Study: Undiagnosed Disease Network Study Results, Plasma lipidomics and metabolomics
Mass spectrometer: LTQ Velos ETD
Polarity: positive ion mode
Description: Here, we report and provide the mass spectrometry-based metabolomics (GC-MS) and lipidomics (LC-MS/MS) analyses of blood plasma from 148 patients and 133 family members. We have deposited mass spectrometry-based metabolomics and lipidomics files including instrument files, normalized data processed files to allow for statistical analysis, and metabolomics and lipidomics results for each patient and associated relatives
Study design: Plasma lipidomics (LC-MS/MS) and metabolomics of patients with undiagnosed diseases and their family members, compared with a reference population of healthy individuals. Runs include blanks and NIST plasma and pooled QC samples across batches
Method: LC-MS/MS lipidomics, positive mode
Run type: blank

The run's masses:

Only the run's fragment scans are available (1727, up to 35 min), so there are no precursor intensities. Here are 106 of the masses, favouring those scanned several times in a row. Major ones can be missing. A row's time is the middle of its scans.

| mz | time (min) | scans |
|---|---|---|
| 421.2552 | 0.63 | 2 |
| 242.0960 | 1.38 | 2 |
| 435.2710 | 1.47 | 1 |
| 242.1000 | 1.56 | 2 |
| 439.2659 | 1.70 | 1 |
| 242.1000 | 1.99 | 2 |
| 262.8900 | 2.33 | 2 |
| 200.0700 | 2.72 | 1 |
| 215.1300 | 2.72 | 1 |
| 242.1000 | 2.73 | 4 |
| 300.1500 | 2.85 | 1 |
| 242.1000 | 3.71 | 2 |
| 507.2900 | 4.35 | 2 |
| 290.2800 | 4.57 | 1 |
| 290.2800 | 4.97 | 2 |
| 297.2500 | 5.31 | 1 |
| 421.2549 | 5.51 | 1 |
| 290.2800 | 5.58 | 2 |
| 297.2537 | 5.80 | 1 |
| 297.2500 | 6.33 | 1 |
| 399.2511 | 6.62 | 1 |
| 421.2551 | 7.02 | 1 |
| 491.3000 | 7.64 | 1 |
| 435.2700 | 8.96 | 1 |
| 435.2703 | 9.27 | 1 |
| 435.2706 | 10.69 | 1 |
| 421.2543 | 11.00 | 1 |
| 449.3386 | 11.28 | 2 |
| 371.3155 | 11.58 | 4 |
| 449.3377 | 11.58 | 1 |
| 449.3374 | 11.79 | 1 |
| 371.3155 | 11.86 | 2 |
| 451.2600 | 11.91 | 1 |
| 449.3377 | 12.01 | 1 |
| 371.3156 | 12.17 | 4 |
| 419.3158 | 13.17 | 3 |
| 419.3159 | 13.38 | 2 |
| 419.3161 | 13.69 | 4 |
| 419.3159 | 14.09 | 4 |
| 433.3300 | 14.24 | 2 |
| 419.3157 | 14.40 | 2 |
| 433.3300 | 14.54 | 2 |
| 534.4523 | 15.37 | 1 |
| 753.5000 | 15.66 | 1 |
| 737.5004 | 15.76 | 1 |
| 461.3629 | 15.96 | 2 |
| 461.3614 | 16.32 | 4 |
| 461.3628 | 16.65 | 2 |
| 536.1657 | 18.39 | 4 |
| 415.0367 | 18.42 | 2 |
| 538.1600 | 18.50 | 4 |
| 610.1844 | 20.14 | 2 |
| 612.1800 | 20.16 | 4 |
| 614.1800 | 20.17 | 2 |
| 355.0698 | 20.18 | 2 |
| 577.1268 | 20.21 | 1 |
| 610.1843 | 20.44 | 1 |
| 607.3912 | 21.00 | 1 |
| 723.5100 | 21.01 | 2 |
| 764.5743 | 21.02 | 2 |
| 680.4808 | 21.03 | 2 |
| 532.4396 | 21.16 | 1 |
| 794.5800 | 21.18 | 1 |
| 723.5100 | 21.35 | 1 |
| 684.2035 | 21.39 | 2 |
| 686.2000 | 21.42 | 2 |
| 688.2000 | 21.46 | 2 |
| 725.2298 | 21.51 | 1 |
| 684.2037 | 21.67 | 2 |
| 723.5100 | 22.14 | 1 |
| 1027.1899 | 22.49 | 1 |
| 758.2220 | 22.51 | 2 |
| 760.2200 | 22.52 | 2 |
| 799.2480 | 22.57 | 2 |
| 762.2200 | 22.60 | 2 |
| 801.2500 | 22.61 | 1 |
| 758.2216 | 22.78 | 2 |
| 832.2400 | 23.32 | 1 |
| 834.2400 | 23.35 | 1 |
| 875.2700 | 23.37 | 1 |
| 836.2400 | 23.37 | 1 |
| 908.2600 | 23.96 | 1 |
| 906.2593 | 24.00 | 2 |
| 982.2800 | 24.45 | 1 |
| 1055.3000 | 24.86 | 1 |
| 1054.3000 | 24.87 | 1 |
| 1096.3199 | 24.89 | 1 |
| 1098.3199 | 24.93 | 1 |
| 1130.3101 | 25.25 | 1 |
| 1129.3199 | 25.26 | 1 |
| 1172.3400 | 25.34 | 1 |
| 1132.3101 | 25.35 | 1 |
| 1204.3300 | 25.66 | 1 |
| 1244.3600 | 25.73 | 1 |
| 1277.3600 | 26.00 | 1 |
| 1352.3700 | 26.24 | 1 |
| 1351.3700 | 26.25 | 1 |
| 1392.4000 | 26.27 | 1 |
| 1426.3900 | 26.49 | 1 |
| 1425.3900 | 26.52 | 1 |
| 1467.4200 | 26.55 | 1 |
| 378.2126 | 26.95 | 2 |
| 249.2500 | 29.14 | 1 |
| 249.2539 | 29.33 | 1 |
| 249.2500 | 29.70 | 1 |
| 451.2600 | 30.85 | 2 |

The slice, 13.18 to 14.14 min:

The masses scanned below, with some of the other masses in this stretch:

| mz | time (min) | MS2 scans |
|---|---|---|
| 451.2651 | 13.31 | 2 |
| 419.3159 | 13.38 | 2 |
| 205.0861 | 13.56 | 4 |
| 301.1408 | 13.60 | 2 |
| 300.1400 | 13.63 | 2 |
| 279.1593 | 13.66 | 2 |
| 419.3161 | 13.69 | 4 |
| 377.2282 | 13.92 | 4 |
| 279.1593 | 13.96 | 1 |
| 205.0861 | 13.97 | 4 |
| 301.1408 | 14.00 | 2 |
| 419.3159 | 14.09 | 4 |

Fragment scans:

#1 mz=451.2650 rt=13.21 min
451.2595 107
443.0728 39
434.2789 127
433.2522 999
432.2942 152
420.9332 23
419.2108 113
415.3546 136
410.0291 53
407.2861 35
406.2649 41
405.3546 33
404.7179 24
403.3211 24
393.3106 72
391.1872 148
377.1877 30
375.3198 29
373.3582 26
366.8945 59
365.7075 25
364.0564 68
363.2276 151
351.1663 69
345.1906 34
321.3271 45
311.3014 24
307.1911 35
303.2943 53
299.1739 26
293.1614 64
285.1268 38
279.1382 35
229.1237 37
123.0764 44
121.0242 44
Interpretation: Candidate ion formulas, none certain: C20H39N2O9+ 0.36. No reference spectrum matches.

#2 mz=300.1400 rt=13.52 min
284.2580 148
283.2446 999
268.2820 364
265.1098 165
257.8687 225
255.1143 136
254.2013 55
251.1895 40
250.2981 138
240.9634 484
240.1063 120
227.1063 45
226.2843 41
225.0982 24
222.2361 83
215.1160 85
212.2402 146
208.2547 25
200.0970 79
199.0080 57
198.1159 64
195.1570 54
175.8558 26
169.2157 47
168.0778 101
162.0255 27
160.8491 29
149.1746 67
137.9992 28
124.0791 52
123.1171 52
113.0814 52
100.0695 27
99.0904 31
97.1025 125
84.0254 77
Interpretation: Fragments with one fitting formula: 123.1171 C9H15+, 113.0814 C4H9N4+. No confident formula. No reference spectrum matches.

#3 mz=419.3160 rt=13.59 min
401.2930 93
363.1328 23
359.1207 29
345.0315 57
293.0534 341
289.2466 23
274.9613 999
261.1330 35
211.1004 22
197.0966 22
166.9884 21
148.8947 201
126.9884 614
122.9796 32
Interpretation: Ion formula probably C26H43O4+. This scan alone may not settle the call. Some main peaks are unassigned, so the spectrum may be mixed.

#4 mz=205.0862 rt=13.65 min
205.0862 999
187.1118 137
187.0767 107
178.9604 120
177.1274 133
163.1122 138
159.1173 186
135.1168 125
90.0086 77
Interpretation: Ion formula probably C12H13O3+. This scan alone may not settle the call.

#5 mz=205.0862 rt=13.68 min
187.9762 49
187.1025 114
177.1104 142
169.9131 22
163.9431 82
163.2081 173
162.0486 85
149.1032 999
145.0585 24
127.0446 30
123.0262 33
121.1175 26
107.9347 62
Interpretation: Ion formula probably C12H13O3+. This scan alone may not settle the call. Some main peaks are unassigned, so the spectrum may be mixed.

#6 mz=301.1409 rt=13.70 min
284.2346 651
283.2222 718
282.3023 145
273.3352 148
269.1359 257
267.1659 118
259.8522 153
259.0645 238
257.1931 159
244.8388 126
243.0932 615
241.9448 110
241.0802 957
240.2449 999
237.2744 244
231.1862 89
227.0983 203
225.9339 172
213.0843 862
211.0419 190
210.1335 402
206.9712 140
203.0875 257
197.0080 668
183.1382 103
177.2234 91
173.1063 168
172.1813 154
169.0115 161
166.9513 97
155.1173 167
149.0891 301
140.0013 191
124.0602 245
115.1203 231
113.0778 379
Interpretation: Composition C16H22NaO4+; not identified further. This ion alone may not settle the call. Some main peaks are unassigned, so the spectrum may be mixed.

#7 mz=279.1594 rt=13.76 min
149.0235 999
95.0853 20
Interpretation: Tentatively Dibutyl phthalate, CCCCOC(=O)c1ccccc1C(=O)OCCCC or a related isomer (C16H22O4, [M+H]+). Likely class: Benzene and substituted derivatives.
Assigned peaks: 149.0235 C8H5O3+

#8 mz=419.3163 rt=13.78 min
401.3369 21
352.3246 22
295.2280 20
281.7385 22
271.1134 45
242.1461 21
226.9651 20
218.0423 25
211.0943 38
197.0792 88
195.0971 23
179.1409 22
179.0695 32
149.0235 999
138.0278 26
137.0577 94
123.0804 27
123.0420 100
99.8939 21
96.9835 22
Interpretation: Tentatively (4-formyl-2-methoxyphenyl) octadecanoate, CCCCCCCCCCCCCCCCCC(=O)Oc1ccc(C=O)cc1OC or a related isomer (C26H42O4, [M+H]+). This scan alone may not settle the call.
Assigned peaks: 149.0235 C8H5O3+

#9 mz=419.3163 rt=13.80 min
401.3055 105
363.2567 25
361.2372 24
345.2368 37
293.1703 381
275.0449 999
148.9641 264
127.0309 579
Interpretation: Ion formula probably C26H43O4+. This scan alone may not settle the call. Some main peaks are unassigned, so the spectrum may be mixed.

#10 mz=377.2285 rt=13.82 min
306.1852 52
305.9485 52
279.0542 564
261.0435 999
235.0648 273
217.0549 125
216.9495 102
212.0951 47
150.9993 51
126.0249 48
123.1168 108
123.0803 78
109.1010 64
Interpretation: Fragments with one fitting formula: 123.1168 C9H15+, 109.1010 C8H13+. No confident formula. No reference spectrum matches.

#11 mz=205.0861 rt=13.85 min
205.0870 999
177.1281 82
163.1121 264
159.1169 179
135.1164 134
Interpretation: Ion formula probably C12H13O3+. This scan alone may not settle the call.

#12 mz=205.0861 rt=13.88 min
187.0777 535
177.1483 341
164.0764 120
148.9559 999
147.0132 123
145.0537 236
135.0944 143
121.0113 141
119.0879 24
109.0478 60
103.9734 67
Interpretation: Ion formula probably C12H13O3+. This scan alone may not settle the call. Some main peaks are unassigned, so the spectrum may be mixed.

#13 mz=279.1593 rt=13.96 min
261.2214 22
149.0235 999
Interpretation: Tentatively Dibutyl phthalate, CCCCOC(=O)c1ccccc1C(=O)OCCCC or a related isomer (C16H22O4, [M+H]+). Likely class: Benzene and substituted derivatives.
Assigned peaks: 149.0235 C8H5O3+

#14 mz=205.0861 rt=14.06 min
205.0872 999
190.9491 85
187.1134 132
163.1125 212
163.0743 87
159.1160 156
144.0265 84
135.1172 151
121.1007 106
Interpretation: Ion formula probably C12H13O3+. This scan alone may not settle the call.

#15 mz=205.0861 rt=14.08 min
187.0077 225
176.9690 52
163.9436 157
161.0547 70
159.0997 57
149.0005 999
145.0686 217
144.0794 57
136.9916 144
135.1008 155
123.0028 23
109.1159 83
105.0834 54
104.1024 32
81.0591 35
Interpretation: Ion formula probably C12H13O3+. This scan alone may not settle the call. Some main peaks are unassigned, so the spectrum may be mixed.

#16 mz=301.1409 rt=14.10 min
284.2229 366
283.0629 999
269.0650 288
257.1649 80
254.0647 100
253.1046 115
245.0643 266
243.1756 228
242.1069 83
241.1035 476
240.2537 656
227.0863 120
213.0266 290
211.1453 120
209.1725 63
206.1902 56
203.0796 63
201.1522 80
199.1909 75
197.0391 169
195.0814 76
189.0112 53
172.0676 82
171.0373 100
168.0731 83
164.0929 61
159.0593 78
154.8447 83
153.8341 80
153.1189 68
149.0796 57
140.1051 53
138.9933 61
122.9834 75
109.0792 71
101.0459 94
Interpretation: Ion formula probably C16H22NaO4+. This scan alone may not settle the call. Some main peaks are unassigned, so the spectrum may be mixed.

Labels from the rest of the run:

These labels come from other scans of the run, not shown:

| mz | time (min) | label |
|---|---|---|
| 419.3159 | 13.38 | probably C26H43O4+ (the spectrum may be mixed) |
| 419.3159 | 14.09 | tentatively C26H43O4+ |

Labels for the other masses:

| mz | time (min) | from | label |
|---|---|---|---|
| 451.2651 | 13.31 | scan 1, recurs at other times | unknown (perhaps background, or a peak's tail) |
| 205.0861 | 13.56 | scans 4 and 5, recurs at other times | tentatively C12H13O3+ (perhaps background, or a peak's tail) |
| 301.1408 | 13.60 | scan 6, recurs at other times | probably C16H22NaO4+ (the spectrum may be mixed) (perhaps background, or a peak's tail) |
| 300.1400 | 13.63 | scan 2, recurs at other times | unknown (perhaps background, or a peak's tail) |
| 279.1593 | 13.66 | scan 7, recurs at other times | tentatively Dibutyl phthalate or an isomer, C16H22O4 [M+H]+, usually a lab contaminant (perhaps background, or a peak's tail) |
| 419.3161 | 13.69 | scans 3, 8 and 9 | tentatively (4-formyl-2-methoxyphenyl) octadecanoate or an isomer, C26H42O4 [M+H]+ |
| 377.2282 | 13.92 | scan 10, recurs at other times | unknown (perhaps background, or a peak's tail) |
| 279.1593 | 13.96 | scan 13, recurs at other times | tentatively Dibutyl phthalate or an isomer, C16H22O4 [M+H]+, usually a lab contaminant (perhaps background, or a peak's tail) |
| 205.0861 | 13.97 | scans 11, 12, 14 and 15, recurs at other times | tentatively C12H13O3+ (perhaps background, or a peak's tail) |
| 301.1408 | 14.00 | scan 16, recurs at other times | tentatively C16H22NaO4+ (the spectrum may be mixed) (perhaps background, or a peak's tail) |